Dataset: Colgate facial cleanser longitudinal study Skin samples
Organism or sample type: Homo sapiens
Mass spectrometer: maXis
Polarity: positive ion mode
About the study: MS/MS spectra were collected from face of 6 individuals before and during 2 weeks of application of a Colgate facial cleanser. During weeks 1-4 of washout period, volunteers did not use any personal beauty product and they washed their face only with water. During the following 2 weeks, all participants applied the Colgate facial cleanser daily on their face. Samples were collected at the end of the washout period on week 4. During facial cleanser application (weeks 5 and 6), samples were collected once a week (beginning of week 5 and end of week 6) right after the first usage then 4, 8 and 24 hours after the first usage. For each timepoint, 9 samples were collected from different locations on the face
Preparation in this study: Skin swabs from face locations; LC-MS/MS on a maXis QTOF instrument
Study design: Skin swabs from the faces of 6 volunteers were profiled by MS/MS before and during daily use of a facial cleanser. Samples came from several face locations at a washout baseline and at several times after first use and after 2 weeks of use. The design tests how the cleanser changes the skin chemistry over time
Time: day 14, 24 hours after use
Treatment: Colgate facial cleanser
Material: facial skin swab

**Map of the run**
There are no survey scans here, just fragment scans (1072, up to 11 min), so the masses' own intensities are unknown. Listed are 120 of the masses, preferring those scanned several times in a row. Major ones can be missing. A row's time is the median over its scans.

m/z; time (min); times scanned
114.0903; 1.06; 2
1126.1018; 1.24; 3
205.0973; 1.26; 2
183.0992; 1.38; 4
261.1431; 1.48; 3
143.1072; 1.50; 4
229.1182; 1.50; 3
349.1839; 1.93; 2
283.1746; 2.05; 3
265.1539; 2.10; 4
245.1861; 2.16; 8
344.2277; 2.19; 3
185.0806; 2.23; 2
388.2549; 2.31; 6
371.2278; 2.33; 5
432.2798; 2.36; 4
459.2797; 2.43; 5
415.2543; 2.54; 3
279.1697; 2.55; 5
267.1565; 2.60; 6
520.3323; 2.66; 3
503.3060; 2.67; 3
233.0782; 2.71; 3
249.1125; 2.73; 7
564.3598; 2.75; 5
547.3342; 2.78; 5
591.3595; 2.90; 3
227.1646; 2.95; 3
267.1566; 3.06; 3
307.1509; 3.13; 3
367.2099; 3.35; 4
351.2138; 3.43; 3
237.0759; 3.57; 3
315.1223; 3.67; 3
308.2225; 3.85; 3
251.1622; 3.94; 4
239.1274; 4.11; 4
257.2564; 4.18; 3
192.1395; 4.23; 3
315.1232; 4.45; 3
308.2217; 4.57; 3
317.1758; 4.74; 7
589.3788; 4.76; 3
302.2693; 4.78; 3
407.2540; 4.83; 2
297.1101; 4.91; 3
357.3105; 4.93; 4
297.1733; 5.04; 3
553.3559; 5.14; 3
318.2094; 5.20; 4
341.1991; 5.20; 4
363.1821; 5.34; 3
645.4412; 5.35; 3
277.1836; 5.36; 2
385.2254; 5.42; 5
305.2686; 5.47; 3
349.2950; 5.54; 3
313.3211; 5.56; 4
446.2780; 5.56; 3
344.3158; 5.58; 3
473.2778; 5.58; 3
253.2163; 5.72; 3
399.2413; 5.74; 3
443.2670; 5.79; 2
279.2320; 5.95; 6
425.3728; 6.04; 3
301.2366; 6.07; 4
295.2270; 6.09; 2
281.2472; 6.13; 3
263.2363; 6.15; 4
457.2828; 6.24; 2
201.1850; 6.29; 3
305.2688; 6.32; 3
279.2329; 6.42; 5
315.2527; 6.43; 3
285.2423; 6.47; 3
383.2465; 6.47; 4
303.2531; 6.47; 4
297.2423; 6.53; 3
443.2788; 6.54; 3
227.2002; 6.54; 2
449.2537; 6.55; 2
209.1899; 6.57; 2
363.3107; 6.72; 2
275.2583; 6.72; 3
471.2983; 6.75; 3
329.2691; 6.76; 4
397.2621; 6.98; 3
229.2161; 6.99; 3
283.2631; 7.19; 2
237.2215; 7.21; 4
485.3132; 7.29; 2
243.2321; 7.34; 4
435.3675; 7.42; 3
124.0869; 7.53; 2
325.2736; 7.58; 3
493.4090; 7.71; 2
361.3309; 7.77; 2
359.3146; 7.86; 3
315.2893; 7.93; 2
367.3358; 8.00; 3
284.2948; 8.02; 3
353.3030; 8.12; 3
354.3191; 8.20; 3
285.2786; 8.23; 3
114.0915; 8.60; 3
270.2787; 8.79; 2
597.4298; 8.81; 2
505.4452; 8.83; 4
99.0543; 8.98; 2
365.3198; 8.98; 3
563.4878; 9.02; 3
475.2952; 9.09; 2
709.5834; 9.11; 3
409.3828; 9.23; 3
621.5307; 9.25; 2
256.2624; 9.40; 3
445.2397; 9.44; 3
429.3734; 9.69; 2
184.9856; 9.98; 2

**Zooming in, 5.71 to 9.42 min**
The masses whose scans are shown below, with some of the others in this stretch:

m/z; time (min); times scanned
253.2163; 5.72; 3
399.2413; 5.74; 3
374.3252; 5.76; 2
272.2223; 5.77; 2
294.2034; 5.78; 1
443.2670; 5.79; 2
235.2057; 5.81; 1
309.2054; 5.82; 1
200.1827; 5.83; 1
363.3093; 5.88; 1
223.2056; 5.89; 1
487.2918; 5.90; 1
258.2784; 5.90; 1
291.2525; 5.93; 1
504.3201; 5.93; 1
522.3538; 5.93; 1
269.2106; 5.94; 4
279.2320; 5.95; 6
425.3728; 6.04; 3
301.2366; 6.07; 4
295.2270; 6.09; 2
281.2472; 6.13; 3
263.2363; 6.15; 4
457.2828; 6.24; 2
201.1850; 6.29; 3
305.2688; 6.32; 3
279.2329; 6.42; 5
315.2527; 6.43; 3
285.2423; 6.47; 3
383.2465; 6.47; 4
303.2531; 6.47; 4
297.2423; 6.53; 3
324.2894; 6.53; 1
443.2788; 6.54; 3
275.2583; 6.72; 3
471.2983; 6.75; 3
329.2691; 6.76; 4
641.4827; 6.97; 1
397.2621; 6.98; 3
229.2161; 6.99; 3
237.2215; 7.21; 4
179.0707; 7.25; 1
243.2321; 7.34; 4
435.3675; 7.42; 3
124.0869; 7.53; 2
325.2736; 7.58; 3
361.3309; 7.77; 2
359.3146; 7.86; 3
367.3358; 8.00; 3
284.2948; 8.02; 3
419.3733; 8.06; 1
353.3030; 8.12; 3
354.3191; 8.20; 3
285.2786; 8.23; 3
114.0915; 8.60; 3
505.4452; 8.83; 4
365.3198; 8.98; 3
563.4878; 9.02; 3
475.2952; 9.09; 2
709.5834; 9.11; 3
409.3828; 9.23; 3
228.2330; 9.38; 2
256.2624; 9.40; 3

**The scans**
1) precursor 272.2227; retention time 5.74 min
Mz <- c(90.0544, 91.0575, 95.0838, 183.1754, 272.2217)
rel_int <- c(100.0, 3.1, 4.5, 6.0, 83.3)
Likely 2-(dodecanoylamino)propanoic acid, CCCCCCCCCCCC(=O)NC(C)C(=O)O or a close isomer (C15H29NO3, [M+H]+). Likely class: Carboxylic acids and derivatives.
Ranked candidates for C15H29NO3 [M+H]+: 0.40 2-(dodecanoylamino)propanoic acid, CCCCCCCCCCCC(=O)NC(C)C(=O)O | 0.17 N-Dodecanoyl-N-methylglycine, CCCCCCCCCCCC(=O)N(C)CC(=O)O | 0.43 other
Fragment ions: 90.0544 = C3H8NO2+ (loss of C12H22O) | 183.1754 = C12H23O+ (loss of C3H7NO2) | 272.2217 = C15H30NO3+ precursor

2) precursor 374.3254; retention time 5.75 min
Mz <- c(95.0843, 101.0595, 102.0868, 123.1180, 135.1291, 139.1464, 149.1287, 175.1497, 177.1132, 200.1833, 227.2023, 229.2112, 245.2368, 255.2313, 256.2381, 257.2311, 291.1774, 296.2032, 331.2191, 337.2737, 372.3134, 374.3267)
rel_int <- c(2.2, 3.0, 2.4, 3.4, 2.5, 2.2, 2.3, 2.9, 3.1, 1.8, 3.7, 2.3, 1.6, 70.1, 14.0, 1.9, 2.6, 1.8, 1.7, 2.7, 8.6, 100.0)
Tentatively bis(2-hydroxyethyl)-methyl-(2-tetradecanoyloxyethyl)azanium, CCCCCCCCCCCCCC(=O)OCC[N+](C)(CCO)CCO or a related isomer (C21H44NO4, [M]+).
Fragment ions: 101.0595 = C5H9O2+ | 123.1180 = C9H15+ | 227.2023 = C14H27O2+ (loss of C7H17NO2) | 255.2313 = C16H31O2+ (loss of C5H13NO2) | 374.3267 = C21H44NO4+ precursor

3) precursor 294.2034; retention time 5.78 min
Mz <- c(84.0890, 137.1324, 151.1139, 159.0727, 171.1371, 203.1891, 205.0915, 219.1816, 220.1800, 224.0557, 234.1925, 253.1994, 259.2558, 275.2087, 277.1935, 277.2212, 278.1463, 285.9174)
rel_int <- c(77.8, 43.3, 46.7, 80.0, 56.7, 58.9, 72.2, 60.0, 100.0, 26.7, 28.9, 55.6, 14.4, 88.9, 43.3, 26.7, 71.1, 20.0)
Appears at about the same time as scan 1, and together they fit one molecule, C15H29NO3, as [M+H]+ there and [M+Na]+ here. Going by this scan only: Best ion formula, uncertain: C17H28NO3+. This scan alone may not settle the call.

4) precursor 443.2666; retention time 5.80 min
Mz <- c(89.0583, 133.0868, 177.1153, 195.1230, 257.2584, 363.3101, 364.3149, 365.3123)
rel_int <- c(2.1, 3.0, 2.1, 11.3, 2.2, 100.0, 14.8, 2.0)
Likely CCCCCCCCCCCCOCCOCCOCCOCCOS(=O)(=O)O or a close isomer (C20H42O8S, [M+H]+). Likely class: Organic sulfuric acids and derivatives.
Fragment ions: 195.1230 = C8H19O5+ | 363.3101 = C20H43O5+ (loss of SO3)

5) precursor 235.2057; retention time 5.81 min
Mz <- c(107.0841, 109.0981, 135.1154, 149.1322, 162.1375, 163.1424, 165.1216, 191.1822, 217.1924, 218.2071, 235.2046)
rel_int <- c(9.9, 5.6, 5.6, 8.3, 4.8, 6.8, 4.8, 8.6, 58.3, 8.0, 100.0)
Best ion formula, uncertain: C16H27O+.

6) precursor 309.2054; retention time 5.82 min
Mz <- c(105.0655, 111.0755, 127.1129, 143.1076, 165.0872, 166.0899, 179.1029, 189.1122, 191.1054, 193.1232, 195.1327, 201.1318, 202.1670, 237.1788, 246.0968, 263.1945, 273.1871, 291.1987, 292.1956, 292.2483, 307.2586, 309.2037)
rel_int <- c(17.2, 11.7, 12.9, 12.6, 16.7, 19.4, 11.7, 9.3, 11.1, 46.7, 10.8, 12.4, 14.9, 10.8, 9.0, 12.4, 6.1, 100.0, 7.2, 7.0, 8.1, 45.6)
Ion C18H29O4+, likely [M+H]+ of C18H28O4; structure open.

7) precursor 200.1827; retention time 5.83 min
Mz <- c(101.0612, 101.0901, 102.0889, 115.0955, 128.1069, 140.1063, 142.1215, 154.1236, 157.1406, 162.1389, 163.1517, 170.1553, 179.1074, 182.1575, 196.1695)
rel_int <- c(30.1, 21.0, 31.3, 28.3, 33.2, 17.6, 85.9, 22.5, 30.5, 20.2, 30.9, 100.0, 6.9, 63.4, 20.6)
Unassigned.

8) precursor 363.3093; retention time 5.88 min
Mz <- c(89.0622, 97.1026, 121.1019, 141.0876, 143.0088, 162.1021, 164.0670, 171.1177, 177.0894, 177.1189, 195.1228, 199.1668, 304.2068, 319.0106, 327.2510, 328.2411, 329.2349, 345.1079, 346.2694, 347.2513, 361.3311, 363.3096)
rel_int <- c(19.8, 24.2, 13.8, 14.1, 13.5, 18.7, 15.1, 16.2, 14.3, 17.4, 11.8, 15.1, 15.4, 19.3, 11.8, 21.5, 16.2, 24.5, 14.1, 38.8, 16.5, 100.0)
Ion formula C20H43O5+; adduct and structure open. This scan alone may not settle the call. Some main peaks are unassigned, so the spectrum may be mixed.

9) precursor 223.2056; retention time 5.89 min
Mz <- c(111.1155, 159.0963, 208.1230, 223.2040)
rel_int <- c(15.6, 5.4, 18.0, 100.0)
Best ion formula, uncertain: C15H27O+. Another ion of the same compound would help confirm this.

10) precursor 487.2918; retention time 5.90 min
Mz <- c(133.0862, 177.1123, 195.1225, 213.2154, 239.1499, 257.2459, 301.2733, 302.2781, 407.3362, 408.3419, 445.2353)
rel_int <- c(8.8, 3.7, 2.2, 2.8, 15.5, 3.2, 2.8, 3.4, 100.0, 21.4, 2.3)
Likely C12-alkyl-5-ethoxy-sulfate, CCCCCCCCCCCCOCCOCCOCCOCCOCCOS(=O)(=O)O or a close isomer (C22H46O9S, [M+H]+). Likely class: Organic sulfuric acids and derivatives.
Fragment ions: 133.0862 = C6H13O3+ | 239.1499 = C10H23O6+ | 407.3362 = C22H47O6+ (loss of SO3)

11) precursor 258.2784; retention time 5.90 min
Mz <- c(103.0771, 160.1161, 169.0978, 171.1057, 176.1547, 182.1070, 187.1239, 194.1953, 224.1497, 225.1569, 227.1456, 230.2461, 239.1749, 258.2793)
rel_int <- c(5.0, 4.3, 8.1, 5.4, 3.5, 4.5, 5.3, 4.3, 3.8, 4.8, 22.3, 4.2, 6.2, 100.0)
Best ion formula, uncertain: C16H36NO+. This scan alone may not settle the call.

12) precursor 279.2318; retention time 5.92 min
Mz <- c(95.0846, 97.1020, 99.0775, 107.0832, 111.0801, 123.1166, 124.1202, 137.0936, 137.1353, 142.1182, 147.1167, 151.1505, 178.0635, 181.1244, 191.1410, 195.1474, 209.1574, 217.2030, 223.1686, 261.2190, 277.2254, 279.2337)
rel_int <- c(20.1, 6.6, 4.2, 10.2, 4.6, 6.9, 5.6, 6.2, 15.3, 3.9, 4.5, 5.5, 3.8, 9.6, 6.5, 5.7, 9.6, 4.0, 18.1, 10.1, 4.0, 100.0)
Ion formula C18H31O2+; adduct and structure open.

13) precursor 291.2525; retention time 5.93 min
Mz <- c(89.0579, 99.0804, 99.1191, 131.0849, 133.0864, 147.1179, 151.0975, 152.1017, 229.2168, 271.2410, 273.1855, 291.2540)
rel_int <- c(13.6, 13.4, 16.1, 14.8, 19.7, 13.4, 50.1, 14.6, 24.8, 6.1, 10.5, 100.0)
Tentatively 2-[2-(2-decoxyethoxy)ethoxy]ethanol, CCCCCCCCCCOCCOCCOCCO or a related isomer (C16H34O4, [M+H]+). Likely class: Organooxygen compounds.
Fragment ions: 99.0804 = C6H11O+ | 147.1179 = C11H15+ | 151.0975 = C6H15O4+ (loss of C10H20) | 229.2168 = C14H29O2+ (loss of C2H6O2) | 291.2540 = C16H35O4+ precursor

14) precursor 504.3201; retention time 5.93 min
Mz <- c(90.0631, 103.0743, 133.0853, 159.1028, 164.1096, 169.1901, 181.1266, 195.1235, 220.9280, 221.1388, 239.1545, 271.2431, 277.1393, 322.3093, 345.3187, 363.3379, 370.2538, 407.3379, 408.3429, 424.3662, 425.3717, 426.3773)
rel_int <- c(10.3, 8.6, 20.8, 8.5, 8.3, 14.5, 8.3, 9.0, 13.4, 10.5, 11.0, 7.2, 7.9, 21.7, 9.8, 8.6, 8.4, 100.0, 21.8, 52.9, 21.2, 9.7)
Appears at about the same time as scan 10, and together they fit one molecule, C22H46O9S, as [M+H]+ there and [M+NH4]+ here. So this ion is probably C22H50NO9S+.
Fragment ions: 103.0743 = C5H11O2+ | 133.0853 = C6H13O3+ | 159.1028 = C8H15O3+ | 164.1096 = C7H18NOS+ | 195.1235 = C8H19O5+ | 221.1388 = C10H21O5+ | 271.2431 = C20H31+ | 322.3093 = C21H40NO+ | 345.3187 = C21H45OS+ (loss of CH5NO8) | 407.3379 = C22H47O6+ (loss of H3NO3S)

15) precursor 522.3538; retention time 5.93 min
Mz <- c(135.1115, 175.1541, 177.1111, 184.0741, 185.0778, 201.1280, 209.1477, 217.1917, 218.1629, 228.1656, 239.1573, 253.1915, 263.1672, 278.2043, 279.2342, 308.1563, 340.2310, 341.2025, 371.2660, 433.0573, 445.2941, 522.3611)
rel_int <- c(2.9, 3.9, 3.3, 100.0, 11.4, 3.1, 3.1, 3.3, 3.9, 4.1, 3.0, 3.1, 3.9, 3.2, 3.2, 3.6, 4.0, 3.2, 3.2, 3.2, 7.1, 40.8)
Best ion formula, uncertain: C26H53NO7P+. Likely class: Glycerophospholipids.
Fragment ions: 184.0741 = C5H15NO4P+

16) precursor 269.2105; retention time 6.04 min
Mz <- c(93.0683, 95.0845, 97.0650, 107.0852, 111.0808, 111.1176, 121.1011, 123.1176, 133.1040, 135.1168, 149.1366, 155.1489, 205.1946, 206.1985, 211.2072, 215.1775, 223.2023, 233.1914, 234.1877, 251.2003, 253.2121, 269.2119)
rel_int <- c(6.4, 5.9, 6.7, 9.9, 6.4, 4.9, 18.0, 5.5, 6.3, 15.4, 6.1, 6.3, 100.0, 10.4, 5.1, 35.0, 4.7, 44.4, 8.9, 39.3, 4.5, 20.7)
Ion formula C16H29O3+; adduct and structure open.
Fragment ions: 95.0845 = C7H11+ (loss of C9H18O3) | 97.0650 = C6H9O+ (loss of C10H20O2) | 107.0852 = C8H11+ (loss of C8H18O3) | 111.0808 = C7H11O+ (loss of C9H18O2) | 111.1176 = C8H15+ (loss of C8H14O3) | 121.1011 = C9H13+ (loss of C7H16O3) | 123.1176 = C9H15+ (loss of C7H14O3) | 135.1168 = C10H15+ (loss of C6H14O3) | 205.1946 = C15H25+ (loss of CH2O2 + H2O) | 211.2072 = C14H27O+ (loss of C2H2O2) | 233.1914 = C16H25O+ (loss of 2 H2O) | 251.2003 = C16H27O2+ (loss of H2O) | 269.2119 = C16H29O3+ precursor

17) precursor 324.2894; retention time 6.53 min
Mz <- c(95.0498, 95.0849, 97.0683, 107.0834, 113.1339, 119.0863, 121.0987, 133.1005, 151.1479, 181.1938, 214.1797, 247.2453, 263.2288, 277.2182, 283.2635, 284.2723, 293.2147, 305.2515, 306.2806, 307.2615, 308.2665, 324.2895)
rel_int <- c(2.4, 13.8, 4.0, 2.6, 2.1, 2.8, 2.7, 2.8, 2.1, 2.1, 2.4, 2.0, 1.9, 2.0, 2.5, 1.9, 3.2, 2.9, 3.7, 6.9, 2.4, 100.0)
Ion formula C20H38NO2+; adduct and structure open.
Fragment ions: 95.0498 = C6H7O+ | 95.0849 = C7H11+ | 113.1339 = C8H17+ | 119.0863 = C9H11+ | 133.1005 = C10H13+ | 151.1479 = C11H19+ (loss of C9H19NO2) | 181.1938 = C13H25+ (loss of C7H13NO2) | 214.1797 = C12H24NO2+ (loss of C8H14) | 283.2635 = C18H35O2+ (loss of C2H3N) | 306.2806 = C20H36NO+ (loss of H2O) | 307.2615 = C20H35O2+ (loss of NH3) | 324.2895 = C20H38NO2+ precursor

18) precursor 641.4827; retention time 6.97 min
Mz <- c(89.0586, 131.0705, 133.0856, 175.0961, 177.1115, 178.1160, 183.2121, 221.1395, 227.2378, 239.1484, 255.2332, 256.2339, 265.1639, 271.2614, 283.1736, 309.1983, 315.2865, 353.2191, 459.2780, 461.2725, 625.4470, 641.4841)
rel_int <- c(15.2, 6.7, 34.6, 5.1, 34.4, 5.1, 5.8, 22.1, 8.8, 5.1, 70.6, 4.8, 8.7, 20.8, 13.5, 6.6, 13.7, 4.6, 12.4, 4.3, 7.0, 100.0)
Ion C33H69O11+, likely [M+H]+ of C33H68O11; structure open. Likely class: Organooxygen compounds.
Ranked candidates for C33H68O11 [M+H]+: 0.24 C13-Alcohol-10-ethoxylate, CCCCCCCCCCCCCOCCOCCOCCOCCOCCOCCOCCOCCOCCOCCO | 0.06 CC(C)CCCCCCCCCCOCCOCCOCCOCCOCCOCCOCCOCCOCCOCCO | 0.70 other
Fragment ions: 89.0586 = C4H9O2+ | 131.0705 = C6H11O3+ | 133.0856 = C6H13O3+ | 175.0961 = C8H15O4+ | 177.1115 = C8H17O4+ | 183.2121 = C13H27+ | 221.1395 = C10H21O5+ | 227.2378 = C15H31O+ | 239.1484 = C10H23O6+ | 255.2332 = C16H31O2+ | 265.1639 = C12H25O6+ | 271.2614 = C17H35O2+ | 283.1736 = C12H27O7+ | 353.2191 = C16H33O8+ | 459.2780 = C20H43O11+ (loss of C13H26) | 641.4841 = C33H69O11+ precursor

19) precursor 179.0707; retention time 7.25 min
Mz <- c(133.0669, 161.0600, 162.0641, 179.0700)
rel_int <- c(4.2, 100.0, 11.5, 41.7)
Ion formula C10H11O3+; adduct and structure open. Likely class: Cinnamic acids and derivatives. May be an in-source fragment.
Fragment ions: 161.0600 = C10H9O2+ (loss of H2O) | 179.0700 = C10H11O3+ precursor

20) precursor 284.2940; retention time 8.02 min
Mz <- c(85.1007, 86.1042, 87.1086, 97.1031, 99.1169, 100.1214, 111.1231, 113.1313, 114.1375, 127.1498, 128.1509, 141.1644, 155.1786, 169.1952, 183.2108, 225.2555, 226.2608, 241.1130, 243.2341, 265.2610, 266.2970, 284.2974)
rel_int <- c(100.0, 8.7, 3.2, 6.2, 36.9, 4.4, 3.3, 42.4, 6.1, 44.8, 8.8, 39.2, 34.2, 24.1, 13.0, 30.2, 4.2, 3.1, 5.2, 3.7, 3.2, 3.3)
Ion formula C18H38NO+; adduct and structure open.
Fragment ions: 85.1007 = C6H13+ (loss of C12H25NO) | 99.1169 = C7H15+ (loss of C11H23NO) | 113.1313 = C8H17+ (loss of C10H21NO) | 141.1644 = C10H21+ (loss of C8H17NO) | 155.1786 = C11H23+ (loss of C7H15NO) | 169.1952 = C12H25+ (loss of C6H13NO) | 183.2108 = C13H27+ (loss of C5H11NO) | 284.2974 = C18H38NO+ precursor

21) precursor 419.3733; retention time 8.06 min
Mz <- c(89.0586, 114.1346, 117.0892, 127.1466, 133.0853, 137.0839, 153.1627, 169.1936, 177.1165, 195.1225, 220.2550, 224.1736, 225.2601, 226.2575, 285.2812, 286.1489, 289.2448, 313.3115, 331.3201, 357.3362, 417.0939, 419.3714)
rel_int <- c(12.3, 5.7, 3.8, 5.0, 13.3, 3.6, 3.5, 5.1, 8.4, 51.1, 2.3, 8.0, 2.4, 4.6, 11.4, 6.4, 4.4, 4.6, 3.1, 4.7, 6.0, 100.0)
Ion C24H51O5+, likely [M+H]+ of C24H50O5; structure open. Likely class: Organooxygen compounds.
Ranked candidates for C24H50O5 [M+H]+: 0.44 2-[2-[2-(2-hexadecoxyethoxy)ethoxy]ethoxy]ethanol, CCCCCCCCCCCCCCCCOCCOCCOCCOCCO | 0.03 1-[2-[2-[2-(2-hexoxyethoxy)ethoxy]ethoxy]ethoxy]decane, CCCCCCCCCCOCCOCCOCCOCCOCCCCCC | 0.53 other
Fragment ions: 153.1627 = C11H21+ | 195.1225 = C8H19O5+ | 285.2812 = C18H37O2+ (loss of C6H14O3) | 313.3115 = C20H41O2+ (loss of C4H10O3) | 331.3201 = C20H43O3+ (loss of C4H8O2) | 357.3362 = C22H45O3+ (loss of C2H6O2) | 419.3714 = C24H51O5+ precursor

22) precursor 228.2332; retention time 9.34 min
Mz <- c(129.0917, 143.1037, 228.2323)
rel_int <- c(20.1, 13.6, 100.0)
Best ion formula, uncertain: C14H30NO+. This scan alone may not settle the call.

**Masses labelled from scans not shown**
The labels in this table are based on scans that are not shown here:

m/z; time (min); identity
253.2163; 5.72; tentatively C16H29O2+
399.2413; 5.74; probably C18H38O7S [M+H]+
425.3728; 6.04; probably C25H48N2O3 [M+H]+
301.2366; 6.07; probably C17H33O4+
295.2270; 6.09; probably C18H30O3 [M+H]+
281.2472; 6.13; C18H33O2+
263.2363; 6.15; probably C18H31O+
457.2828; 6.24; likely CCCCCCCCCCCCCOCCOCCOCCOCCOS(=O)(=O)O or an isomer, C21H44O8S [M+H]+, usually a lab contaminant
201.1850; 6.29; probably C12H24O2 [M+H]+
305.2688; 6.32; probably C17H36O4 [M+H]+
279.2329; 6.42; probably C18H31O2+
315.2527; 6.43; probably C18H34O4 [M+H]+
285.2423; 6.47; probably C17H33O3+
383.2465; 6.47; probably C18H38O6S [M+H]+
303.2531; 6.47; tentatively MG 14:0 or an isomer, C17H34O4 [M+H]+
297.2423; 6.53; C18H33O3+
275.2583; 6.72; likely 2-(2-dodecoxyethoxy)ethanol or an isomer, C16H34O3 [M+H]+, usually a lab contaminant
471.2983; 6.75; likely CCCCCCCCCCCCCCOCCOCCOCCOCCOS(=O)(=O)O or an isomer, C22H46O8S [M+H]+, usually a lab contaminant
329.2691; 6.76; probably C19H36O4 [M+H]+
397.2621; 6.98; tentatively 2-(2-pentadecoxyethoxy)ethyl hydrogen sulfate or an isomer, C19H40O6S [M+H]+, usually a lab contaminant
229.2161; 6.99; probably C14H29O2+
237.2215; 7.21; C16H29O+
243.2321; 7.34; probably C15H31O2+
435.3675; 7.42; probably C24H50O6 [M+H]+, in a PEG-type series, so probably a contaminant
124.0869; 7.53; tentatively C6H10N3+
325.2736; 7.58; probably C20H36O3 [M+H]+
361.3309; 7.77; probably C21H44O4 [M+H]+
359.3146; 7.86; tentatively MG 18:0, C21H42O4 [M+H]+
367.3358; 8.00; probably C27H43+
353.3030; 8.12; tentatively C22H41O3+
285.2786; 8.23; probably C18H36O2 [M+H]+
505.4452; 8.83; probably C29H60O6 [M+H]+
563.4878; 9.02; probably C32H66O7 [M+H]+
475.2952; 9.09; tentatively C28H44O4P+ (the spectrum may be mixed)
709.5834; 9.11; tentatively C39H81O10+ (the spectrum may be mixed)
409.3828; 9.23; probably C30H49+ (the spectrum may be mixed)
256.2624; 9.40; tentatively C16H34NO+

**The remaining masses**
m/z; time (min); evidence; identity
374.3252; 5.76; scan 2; tentatively bis(2-hydroxyethyl)-methyl-(2-tetradecanoyloxyethyl)azanium or an isomer, C21H44NO4 [M]+, usually a lab contaminant
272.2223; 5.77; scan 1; likely 2-(dodecanoylamino)propanoic acid or an isomer, C15H29NO3 [M+H]+
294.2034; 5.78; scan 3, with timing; tentatively C17H28NO3+, though it may just be [M+Na]+ of the molecule that gives 272.2223 (likely 2-(dodecanoylamino)propanoic acid or an isomer)
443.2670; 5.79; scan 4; likely CCCCCCCCCCCCOCCOCCOCCOCCOS(=O)(=O)O or an isomer, C20H42O8S [M+H]+, usually a lab contaminant
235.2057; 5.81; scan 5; tentatively C16H27O+
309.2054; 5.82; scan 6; probably C18H28O4 [M+H]+
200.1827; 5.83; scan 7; no label
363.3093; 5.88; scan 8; probably C20H43O5+ (the spectrum may be mixed)
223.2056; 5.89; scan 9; tentatively C15H27O+
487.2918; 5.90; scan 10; likely C12-alkyl-5-ethoxy-sulfate or an isomer, C22H46O9S [M+H]+, usually a lab contaminant
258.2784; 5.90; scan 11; tentatively C16H36NO+
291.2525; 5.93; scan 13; tentatively 2-[2-(2-decoxyethoxy)ethoxy]ethanol or an isomer, C16H34O4 [M+H]+, usually a lab contaminant
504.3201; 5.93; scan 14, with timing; probably [M+NH4]+ of the molecule that gives 487.2918 (likely C12-alkyl-5-ethoxy-sulfate or an isomer), usually a lab contaminant
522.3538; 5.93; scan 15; tentatively C26H53NO7P+
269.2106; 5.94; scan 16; C16H29O3+
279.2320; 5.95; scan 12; probably C18H31O2+
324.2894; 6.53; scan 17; C20H38NO2+
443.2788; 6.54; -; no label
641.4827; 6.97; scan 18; probably C33H68O11 [M+H]+
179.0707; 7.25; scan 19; C10H11O3+
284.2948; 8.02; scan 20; C18H38NO+
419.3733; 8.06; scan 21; probably C24H50O5 [M+H]+, in a PEG-type series, so probably a contaminant
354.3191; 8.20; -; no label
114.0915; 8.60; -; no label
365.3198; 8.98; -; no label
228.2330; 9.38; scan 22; tentatively C14H30NO+

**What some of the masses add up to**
- At 5.90 min, 2 masses probably come from one molecule, likely C12-alkyl-5-ethoxy-sulfate or an isomer (C22H46O9S), usually a lab contaminant: 487.2918 [M+H]+ and 504.3201 [M+NH4]+.